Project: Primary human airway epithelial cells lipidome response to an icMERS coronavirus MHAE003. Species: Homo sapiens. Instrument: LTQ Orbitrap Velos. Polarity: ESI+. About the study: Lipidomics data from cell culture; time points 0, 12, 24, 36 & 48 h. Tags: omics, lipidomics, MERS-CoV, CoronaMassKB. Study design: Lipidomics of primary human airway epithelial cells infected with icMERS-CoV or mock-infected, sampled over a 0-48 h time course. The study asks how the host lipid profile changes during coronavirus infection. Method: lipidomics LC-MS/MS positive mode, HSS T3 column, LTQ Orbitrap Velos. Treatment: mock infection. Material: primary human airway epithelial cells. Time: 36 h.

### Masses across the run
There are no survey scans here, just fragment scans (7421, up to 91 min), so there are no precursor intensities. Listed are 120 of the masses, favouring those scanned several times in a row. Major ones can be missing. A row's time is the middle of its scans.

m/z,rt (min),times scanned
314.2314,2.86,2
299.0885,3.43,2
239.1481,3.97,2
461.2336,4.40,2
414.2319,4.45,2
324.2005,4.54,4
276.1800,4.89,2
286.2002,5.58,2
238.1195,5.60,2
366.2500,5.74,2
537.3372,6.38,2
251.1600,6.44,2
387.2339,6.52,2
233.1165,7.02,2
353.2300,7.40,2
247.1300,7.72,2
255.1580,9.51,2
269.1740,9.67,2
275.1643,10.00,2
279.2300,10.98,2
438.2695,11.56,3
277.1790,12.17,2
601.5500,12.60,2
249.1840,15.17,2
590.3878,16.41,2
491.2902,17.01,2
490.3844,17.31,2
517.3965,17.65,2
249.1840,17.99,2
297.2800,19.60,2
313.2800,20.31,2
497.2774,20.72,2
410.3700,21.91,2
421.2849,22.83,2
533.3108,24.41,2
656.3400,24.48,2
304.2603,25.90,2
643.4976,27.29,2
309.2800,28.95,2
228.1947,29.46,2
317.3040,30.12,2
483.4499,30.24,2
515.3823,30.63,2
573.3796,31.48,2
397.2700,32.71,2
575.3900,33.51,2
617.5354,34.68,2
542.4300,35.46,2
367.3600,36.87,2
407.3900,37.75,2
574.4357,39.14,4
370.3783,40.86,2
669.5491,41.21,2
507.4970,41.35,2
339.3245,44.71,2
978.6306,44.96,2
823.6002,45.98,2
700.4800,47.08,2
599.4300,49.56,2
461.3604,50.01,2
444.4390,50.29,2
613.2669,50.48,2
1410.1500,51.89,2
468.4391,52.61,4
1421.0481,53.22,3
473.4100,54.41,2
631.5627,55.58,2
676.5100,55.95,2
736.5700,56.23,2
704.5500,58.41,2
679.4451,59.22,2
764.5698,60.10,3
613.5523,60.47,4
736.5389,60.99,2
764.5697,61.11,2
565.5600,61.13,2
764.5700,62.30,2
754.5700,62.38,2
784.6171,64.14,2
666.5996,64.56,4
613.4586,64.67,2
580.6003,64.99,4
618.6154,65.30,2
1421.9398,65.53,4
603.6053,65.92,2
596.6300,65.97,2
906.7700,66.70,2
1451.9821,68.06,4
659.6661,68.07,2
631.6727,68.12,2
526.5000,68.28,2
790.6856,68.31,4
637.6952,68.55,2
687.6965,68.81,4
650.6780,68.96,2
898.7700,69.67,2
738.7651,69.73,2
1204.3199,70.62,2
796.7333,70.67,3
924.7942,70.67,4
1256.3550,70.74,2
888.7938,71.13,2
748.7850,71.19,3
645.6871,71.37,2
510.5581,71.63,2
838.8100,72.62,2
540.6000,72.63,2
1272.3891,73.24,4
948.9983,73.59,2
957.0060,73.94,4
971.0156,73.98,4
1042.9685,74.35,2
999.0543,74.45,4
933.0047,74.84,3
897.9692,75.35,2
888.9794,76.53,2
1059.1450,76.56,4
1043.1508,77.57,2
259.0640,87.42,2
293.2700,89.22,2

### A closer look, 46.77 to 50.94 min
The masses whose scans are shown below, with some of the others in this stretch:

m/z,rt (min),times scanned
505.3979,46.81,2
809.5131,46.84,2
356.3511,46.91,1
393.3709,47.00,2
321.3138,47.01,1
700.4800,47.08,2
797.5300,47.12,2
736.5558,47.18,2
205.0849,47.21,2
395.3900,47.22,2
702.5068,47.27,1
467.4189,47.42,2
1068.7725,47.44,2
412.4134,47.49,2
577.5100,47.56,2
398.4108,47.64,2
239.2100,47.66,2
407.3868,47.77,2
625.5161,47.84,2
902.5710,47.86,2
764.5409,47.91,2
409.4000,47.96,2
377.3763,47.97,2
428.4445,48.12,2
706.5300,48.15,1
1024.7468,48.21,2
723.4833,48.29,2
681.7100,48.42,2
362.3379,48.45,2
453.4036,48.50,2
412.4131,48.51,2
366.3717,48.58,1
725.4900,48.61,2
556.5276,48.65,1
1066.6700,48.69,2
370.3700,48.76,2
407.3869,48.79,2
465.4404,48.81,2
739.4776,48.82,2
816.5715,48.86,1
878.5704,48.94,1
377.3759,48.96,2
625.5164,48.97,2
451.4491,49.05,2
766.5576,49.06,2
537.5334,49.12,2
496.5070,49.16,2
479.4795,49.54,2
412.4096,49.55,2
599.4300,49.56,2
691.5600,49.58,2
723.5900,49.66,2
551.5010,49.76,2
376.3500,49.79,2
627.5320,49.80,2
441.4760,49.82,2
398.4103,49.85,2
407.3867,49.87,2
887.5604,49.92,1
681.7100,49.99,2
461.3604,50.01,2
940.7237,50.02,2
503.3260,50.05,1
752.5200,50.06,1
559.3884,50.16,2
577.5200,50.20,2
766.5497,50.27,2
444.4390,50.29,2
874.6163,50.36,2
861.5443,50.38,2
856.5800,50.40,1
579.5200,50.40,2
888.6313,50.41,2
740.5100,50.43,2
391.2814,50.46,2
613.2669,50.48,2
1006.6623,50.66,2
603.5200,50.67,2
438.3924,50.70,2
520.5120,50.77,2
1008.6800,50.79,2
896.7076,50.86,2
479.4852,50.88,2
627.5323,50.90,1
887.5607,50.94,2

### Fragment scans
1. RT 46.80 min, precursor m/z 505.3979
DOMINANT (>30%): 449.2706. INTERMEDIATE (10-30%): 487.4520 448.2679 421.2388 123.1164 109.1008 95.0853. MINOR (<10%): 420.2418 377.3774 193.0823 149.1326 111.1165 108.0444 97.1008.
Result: Small ions: 149.1326 C11H17+, 123.1164 C9H15+, 111.1165 C8H15+, 109.1008 C8H13+, 97.1008 C7H13+, 95.0853 C7H11+.

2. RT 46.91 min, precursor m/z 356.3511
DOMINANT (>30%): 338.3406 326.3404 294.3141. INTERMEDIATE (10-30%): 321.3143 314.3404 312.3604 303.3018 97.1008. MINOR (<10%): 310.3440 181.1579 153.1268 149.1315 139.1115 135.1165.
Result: Likely formula C22H45NO2 ([M+H]+, ion C22H46NO2+).
Assigned peaks: 97.1008: C7H13+; 135.1165: C10H15+; 139.1115: C9H15O+; 149.1315: C11H17+; 153.1268: C10H17O+; 181.1579: C12H21O+; 294.3141: C20H40N+ (loss of C2H6O2); 303.3018: C22H39+ (loss of 2 H2O + NH3); 310.3440: C21H44N+ (loss of CH2O2); 312.3604: C21H46N+ (loss of CO2); 314.3404: C20H44NO+ (loss of C2H2O); 321.3143: C22H41O+ (loss of H2O + NH3); 326.3404: C21H44NO+ (loss of CH2O); 338.3406: C22H44NO+ (loss of H2O)
Chance of each structure for C22H45NO2 [M+H]+: n-oleyldiethanolamine, CCCCCCCCC=CCCCCCCCCN(CCO)CCO: 0.12; other: 0.88

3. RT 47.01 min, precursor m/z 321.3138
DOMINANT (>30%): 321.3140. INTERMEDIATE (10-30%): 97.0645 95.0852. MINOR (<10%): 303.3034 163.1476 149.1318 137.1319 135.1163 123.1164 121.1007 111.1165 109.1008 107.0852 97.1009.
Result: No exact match. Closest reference: Lactobacillic acid, CCCCCCC1CC1CCCCCCCCCC(=O)O ([M+H-H2O]+ 279.2682), shifted by +42.0470 (+C3H6). That gives C22H41O+. Treat the relationship as a lead only.
Assigned peaks: 95.0852: C7H11+; 97.0645: C6H9O+; 97.1009: C7H13+; 107.0852: C8H11+; 109.1008: C8H13+; 111.1165: C8H15+; 121.1007: C9H13+; 123.1164: C9H15+; 135.1163: C10H15+; 137.1319: C10H17+; 149.1318: C11H17+; 163.1476: C12H19+; 303.3034: C22H39+ (loss of H2O); 321.3140: C22H41O+ precursor

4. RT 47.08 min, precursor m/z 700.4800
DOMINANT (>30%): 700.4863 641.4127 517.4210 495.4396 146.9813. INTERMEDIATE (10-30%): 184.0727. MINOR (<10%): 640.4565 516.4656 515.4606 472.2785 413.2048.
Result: A weak lead: PC 28:0, C36H72NO8P, [M+Na]+.
Assigned peaks: 146.9813: C2H5NaO4P+; 413.2048: C19H35NaO6P+; 641.4127: C33H63NaO8P+ (loss of C3H9N); 700.4863: C36H72NNaO8P+ precursor

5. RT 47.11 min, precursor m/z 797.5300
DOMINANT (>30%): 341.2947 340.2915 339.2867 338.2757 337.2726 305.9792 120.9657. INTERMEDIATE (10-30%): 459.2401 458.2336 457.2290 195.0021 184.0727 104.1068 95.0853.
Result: Ion formula probably C44H78O10P+. This ion alone may not settle the call.

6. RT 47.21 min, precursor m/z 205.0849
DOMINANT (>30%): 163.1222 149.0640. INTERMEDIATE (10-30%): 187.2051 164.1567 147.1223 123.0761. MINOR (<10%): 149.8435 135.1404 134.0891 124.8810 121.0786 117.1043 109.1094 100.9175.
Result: Ion formula probably C12H13O3+. A better scan would help confirm this. Much of the strong signal is not assigned to this ion.

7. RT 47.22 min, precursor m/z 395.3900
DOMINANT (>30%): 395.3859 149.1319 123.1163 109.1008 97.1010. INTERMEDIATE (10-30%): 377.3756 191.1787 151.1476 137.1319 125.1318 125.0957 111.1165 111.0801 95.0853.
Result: Likely formula C26H50O2 ([M+H]+, ion C26H51O2+).
Assigned peaks: 95.0853: C7H11+; 97.1010: C7H13+; 109.1008: C8H13+; 111.0801: C7H11O+; 111.1165: C8H15+; 123.1163: C9H15+; 125.0957: C8H13O+; 125.1318: C9H17+; 137.1319: C10H17+; 149.1319: C11H17+; 151.1476: C11H19+; 191.1787: C14H23+; 377.3756: C26H49O+ (loss of H2O); 395.3859: C26H51O2+ precursor

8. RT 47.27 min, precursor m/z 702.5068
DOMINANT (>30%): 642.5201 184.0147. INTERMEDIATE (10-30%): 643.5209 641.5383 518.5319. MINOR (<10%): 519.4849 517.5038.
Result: Ion formula probably C38H73NO8P+. A better scan would help confirm this.
Assigned peaks: 184.0147: C7H7NO3P+

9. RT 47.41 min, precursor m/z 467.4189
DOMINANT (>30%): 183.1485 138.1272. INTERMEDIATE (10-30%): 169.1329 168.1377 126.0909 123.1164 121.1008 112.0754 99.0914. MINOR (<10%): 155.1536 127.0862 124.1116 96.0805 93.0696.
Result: The ion is C28H55N2O3+. Likely class: Fatty Acyls.
Assigned peaks: 96.0805: C6H10N+; 99.0914: C5H11N2+; 112.0754: C6H10NO+; 121.1008: C9H13+; 123.1164: C9H15+; 124.1116: C8H14N+; 126.0909: C7H12NO+; 138.1272: C9H16N+; 155.1536: C9H19N2+; 168.1377: C10H18NO+; 169.1329: C9H17N2O+; 183.1485: C10H19N2O+

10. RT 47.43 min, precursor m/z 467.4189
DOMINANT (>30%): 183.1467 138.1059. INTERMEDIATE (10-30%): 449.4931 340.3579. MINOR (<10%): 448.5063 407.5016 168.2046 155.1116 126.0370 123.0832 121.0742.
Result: Ion formula probably C28H55N2O3+. Much of the strong signal is not assigned to this ion.

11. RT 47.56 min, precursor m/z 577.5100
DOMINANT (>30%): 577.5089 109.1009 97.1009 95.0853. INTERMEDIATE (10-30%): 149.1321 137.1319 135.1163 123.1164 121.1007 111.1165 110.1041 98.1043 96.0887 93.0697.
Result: Small ions: 149.1321 C11H17+, 137.1319 C10H17+, 135.1163 C10H15+, 123.1164 C9H15+, 121.1007 C9H13+, 111.1165 C8H15+, 109.1009 C8H13+, 97.1009 C7H13+, 95.0853 C7H11+, 93.0697 C7H9+.

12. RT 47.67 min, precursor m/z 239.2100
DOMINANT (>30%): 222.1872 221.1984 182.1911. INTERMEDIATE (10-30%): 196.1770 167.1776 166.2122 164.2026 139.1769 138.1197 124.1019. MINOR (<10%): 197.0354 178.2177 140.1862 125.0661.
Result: Likely formula C14H26N2O ([M+H]+, ion C14H27N2O+).

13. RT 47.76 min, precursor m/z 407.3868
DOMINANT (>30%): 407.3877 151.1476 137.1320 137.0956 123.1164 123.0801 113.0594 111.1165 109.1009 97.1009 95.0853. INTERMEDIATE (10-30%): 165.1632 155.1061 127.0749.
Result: The ion is C27H51O2+.
Assigned peaks: 95.0853: C7H11+; 97.1009: C7H13+; 109.1009: C8H13+; 111.1165: C8H15+; 113.0594: C6H9O2+; 123.0801: C8H11O+; 123.1164: C9H15+; 127.0749: C7H11O2+; 137.0956: C9H13O+; 137.1320: C10H17+; 151.1476: C11H19+; 155.1061: C9H15O2+; 165.1632: C12H21+; 407.3877: C27H51O2+ precursor

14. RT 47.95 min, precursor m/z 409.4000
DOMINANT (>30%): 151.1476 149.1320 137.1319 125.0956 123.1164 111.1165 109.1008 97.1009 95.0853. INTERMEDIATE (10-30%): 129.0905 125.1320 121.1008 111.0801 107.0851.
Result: Likely formula C27H52O2 ([M+H]+, ion C27H53O2+).
Assigned peaks: 95.0853: C7H11+; 97.1009: C7H13+; 107.0851: C8H11+; 109.1008: C8H13+; 111.0801: C7H11O+; 111.1165: C8H15+; 121.1008: C9H13+; 123.1164: C9H15+; 125.0956: C8H13O+; 125.1320: C9H17+; 129.0905: C7H13O2+; 137.1319: C10H17+; 149.1320: C11H17+; 151.1476: C11H19+

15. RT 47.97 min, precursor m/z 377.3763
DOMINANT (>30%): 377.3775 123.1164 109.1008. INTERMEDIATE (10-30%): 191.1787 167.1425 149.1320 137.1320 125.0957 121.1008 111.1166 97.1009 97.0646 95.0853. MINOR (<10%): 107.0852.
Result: Ion formula probably C26H49O+.
Assigned peaks: 95.0853: C7H11+; 97.0646: C6H9O+; 97.1009: C7H13+; 107.0852: C8H11+; 109.1008: C8H13+; 111.1166: C8H15+; 121.1008: C9H13+; 123.1164: C9H15+; 125.0957: C8H13O+; 137.1320: C10H17+; 149.1320: C11H17+; 167.1425: C11H19O+; 191.1787: C14H23+; 377.3775: C26H49O+ precursor

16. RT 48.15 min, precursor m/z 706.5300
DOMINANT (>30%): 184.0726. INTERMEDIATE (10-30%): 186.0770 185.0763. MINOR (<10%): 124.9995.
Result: Likely formula C38H76NO8P ([M+H]+, ion C38H77NO8P+). Likely class: Glycerophospholipids.
Assigned peaks: 184.0726: C5H15NO4P+

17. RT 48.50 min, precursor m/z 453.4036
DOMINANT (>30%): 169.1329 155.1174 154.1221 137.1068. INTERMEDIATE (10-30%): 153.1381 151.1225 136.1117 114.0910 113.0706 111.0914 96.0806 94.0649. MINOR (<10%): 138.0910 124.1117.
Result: The ion is C27H53N2O3+. Likely class: Fatty Acyls.
Assigned peaks: 94.0649: C6H8N+; 96.0806: C6H10N+; 111.0914: C6H11N2+; 113.0706: C5H9N2O+; 114.0910: C6H12NO+; 124.1117: C8H14N+; 136.1117: C9H14N+; 137.1068: C8H13N2+; 138.0910: C8H12NO+; 151.1225: C9H15N2+; 153.1381: C9H17N2+; 154.1221: C9H16NO+; 155.1174: C8H15N2O+; 169.1329: C9H17N2O+

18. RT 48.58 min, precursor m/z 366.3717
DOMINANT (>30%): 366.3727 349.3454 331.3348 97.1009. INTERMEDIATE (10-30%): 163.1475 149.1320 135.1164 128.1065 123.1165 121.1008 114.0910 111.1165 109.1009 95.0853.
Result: Likely formula C24H47NO ([M+H]+, ion C24H48NO+). Likely class: Fatty Acyls.
Assigned peaks: 95.0853: C7H11+; 97.1009: C7H13+; 109.1009: C8H13+; 111.1165: C8H15+; 114.0910: C6H12NO+; 121.1008: C9H13+; 123.1165: C9H15+; 128.1065: C7H14NO+; 135.1164: C10H15+; 149.1320: C11H17+; 163.1475: C12H19+; 331.3348: C24H43+ (loss of H2O + NH3); 349.3454: C24H45O+ (loss of NH3); 366.3727: C24H48NO+ precursor

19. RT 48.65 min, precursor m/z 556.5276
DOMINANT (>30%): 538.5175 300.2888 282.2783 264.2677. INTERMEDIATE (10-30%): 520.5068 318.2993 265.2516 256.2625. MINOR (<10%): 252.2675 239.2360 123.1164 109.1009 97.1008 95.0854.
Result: Likely formula C34H69NO4 ([M+H]+, ion C34H70NO4+). Likely class: Sphingolipids.
Assigned peaks: 95.0854: C7H11+; 252.2675: C17H34N+; 256.2625: C16H34NO+; 264.2677: C18H34N+; 265.2516: C18H33O+; 282.2783: C18H36NO+; 300.2888: C18H38NO2+; 318.2993: C18H40NO3+; 520.5068: C34H66NO2+ (loss of 2 H2O); 538.5175: C34H68NO3+ (loss of H2O)

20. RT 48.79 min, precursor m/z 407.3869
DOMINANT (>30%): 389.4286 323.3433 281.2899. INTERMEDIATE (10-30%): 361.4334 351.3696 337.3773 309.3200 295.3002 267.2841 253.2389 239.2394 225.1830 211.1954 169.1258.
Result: The ion is C27H51O2+. A better scan would help confirm this. Much of the strong signal is not assigned to this ion.

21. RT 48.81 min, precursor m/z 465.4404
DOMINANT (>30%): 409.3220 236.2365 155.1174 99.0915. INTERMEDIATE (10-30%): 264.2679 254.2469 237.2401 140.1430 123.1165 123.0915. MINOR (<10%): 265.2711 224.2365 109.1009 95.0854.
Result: Small ions: 140.1430 C9H18N+, 123.1165 C9H15+, 123.0915 C7H11N2+, 109.1009 C8H13+, 99.0915 C5H11N2+, 95.0854 C7H11+.

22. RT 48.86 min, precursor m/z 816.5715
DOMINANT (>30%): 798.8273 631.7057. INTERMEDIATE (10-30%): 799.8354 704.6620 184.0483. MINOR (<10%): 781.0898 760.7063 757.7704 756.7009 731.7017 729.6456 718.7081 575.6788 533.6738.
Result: Ion formula probably C44H83NO10P+. This ion alone may not settle the call. Much of the strong signal is not assigned to this ion.

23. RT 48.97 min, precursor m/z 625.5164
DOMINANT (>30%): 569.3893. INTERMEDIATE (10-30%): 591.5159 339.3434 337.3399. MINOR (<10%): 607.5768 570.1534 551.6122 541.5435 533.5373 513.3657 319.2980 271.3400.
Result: The ion is C41H69O4+. A better scan would help confirm this. Much of the strong signal is not assigned to this ion.

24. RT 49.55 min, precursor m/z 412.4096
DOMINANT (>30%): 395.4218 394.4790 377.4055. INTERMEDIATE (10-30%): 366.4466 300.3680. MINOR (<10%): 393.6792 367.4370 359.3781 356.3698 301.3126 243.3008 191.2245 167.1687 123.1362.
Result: The ion is C26H54NO2+. A better scan would help confirm this. Much of the strong signal is not assigned to this ion.

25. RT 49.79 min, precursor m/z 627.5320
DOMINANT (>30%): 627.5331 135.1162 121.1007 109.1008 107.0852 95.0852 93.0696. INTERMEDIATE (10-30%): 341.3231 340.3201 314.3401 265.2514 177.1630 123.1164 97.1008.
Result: Likely formula C41H72O5 ([M+H-H2O]+, ion C41H71O4+). Likely class: Glycerolipids.
Assigned peaks: 93.0696: C7H9+; 95.0852: C7H11+; 97.1008: C7H13+; 107.0852: C8H11+; 109.1008: C8H13+; 121.1007: C9H13+; 123.1164: C9H15+; 135.1162: C10H15+; 177.1630: C13H21+; 265.2514: C18H33O+; 627.5331: C41H71O4+ precursor

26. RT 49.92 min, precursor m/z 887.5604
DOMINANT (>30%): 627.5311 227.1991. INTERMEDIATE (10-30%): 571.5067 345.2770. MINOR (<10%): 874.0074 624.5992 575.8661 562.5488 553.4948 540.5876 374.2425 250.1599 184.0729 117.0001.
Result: Likely formula C47H83O13P ([M+H]+, ion C47H84O13P+). Likely class: Glycerophospholipids.
Assigned peaks: 227.1991: C14H27O2+; 345.2770: C23H37O2+; 553.4948: C38H65O2+; 571.5067: C38H67O3+; 627.5311: C41H71O4+

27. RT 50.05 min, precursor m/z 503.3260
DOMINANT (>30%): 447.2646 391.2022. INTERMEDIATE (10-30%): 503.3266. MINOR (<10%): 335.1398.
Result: Likely formula C30H47O4P ([M+H]+, ion C30H48O4P+).
Assigned peaks: 335.1398: C18H24O4P+; 391.2022: C22H32O4P+; 447.2646: C26H40O4P+ (loss of C4H8); 503.3266: C30H48O4P+ precursor

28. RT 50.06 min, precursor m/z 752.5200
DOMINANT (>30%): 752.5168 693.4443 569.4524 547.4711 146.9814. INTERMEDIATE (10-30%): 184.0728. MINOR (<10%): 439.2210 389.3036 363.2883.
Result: Likely formula C40H76NO8P ([M+Na]+, ion C40H76NNaO8P+). Likely class: Glycerophospholipids.
Assigned peaks: 146.9814: C2H5NaO4P+; 439.2210: C21H37NaO6P+; 693.4443: C37H67NaO8P+ (loss of C3H9N); 752.5168: C40H76NNaO8P+ precursor

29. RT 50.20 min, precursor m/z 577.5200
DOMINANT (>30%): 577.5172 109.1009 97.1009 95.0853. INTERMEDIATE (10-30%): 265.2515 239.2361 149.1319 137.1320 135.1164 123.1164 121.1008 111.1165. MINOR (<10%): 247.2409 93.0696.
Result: The ion is C37H69O4+. Likely class: Glycerolipids.
Assigned peaks: 93.0696: C7H9+; 95.0853: C7H11+; 97.1009: C7H13+; 109.1009: C8H13+; 111.1165: C8H15+; 121.1008: C9H13+; 123.1164: C9H15+; 135.1164: C10H15+; 137.1320: C10H17+; 149.1319: C11H17+; 239.2361: C16H31O+; 247.2409: C18H31+; 265.2515: C18H33O+; 577.5172: C37H69O4+ precursor

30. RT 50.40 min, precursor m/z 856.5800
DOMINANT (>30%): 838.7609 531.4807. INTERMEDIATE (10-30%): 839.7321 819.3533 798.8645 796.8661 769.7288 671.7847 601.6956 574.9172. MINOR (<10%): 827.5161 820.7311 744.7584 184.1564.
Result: A weak lead: PC 42:9, C50H82NO8P, [M+H]+. Much of the strong signal is not assigned to this ion.

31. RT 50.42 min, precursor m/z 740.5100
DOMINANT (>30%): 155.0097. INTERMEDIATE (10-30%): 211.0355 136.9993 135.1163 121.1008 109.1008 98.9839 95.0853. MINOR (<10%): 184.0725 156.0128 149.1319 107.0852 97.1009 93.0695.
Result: Formula candidates: C41H76NO6P2+, score 0.23. Small ions: 149.1319 C11H17+, 135.1163 C10H15+, 121.1008 C9H13+, 109.1008 C8H13+, 107.0852 C8H11+, 97.1009 C7H13+, 95.0853 C7H11+, 93.0695 C7H9+.

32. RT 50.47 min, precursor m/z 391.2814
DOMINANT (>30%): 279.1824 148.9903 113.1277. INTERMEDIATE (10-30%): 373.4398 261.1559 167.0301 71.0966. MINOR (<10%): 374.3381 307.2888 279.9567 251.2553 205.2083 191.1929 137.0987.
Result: Ion formula probably C24H39O4+. A better scan would help confirm this. Much of the strong signal is not assigned to this ion.

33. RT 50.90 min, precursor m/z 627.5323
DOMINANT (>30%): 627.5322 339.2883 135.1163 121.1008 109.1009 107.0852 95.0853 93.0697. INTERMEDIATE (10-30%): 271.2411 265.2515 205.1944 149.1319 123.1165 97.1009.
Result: Likely formula C41H72O5 ([M+H-H2O]+, ion C41H71O4+). Likely class: Glycerolipids.
Assigned peaks: 93.0697: C7H9+; 95.0853: C7H11+; 97.1009: C7H13+; 107.0852: C8H11+; 109.1009: C8H13+; 121.1008: C9H13+; 123.1165: C9H15+; 135.1163: C10H15+; 149.1319: C11H17+; 205.1944: C15H25+; 265.2515: C18H33O+; 271.2411: C20H31+; 339.2883: C21H39O3+; 627.5322: C41H71O4+ precursor

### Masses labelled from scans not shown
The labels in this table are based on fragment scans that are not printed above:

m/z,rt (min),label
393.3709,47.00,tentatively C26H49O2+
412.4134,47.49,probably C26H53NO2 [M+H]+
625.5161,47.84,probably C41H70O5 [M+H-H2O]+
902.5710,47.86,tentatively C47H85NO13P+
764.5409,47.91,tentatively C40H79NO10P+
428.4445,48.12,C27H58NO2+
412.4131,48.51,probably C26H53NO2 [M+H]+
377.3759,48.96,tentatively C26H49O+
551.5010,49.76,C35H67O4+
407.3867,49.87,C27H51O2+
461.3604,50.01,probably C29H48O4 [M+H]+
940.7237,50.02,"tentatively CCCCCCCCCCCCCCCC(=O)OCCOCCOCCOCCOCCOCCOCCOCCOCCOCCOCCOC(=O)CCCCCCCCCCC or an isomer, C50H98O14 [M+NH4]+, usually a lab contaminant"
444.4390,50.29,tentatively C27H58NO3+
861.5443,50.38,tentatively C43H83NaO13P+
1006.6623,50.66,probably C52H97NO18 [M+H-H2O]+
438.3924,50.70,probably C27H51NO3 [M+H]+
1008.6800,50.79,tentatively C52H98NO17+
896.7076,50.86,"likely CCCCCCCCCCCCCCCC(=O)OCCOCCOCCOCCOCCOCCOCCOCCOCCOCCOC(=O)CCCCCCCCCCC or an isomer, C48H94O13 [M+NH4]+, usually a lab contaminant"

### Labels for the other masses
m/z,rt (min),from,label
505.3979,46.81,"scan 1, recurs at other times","unassigned (perhaps background, or a peak's tail)"
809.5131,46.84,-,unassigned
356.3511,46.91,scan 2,probably C22H45NO2 [M+H]+
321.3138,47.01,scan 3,C22H41O+
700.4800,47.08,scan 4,"tentatively PC 28:0, C36H72NO8P [M+Na]+"
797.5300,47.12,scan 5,tentatively C44H78O10P+
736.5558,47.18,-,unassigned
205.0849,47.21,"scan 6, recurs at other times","tentatively C12H13O3+ (the spectrum may be mixed) (perhaps background, or a peak's tail)"
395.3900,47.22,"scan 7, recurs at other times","probably C26H50O2 [M+H]+ (perhaps background, or a peak's tail)"
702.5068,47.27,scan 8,tentatively C38H73NO8P+
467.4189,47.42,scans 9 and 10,C28H55N2O3+
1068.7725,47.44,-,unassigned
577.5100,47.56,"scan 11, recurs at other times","unassigned (perhaps background, or a peak's tail)"
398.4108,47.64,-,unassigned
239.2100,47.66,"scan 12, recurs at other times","probably C14H26N2O [M+H]+ (perhaps background, or a peak's tail)"
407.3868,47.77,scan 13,C27H51O2+
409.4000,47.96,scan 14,probably C27H52O2 [M+H]+
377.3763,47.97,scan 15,tentatively C26H49O+
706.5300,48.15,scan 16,probably C38H76NO8P [M+H]+
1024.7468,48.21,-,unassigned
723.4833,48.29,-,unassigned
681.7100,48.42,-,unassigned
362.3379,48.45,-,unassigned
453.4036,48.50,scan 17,C27H53N2O3+
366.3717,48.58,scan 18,probably C24H47NO [M+H]+
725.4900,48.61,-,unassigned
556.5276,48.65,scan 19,probably C34H69NO4 [M+H]+
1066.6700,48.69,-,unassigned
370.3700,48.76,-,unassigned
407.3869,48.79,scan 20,probably C27H51O2+ (the spectrum may be mixed)
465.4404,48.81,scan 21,unassigned
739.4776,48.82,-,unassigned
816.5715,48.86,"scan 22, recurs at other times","tentatively C44H83NO10P+ (the spectrum may be mixed) (perhaps background, or a peak's tail)"
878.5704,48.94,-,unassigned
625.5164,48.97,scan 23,probably C41H69O4+ (the spectrum may be mixed)
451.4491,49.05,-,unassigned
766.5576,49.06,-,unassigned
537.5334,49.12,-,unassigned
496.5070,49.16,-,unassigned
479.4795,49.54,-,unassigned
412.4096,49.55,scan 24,probably C26H54NO2+ (the spectrum may be mixed)
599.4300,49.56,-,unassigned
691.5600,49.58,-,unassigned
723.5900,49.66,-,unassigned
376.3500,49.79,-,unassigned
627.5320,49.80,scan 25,probably C41H72O5 [M+H-H2O]+
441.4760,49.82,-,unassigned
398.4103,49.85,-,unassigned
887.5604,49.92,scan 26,probably C47H83O13P [M+H]+
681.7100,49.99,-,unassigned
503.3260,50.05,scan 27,probably C30H47O4P [M+H]+
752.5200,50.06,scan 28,probably C40H76NO8P [M+Na]+
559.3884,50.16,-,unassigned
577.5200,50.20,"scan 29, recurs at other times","C37H69O4+ (perhaps background, or a peak's tail)"
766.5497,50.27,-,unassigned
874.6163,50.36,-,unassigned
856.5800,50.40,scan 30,"tentatively PC 42:9, C50H82NO8P [M+H]+ (the spectrum may be mixed)"
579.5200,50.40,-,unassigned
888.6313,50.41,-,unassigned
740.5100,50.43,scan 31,unassigned
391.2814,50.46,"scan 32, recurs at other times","tentatively C24H39O4+ (the spectrum may be mixed) (perhaps background, or a peak's tail)"
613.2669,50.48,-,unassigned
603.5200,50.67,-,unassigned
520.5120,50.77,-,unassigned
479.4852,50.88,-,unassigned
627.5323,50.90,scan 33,probably C41H72O5 [M+H-H2O]+
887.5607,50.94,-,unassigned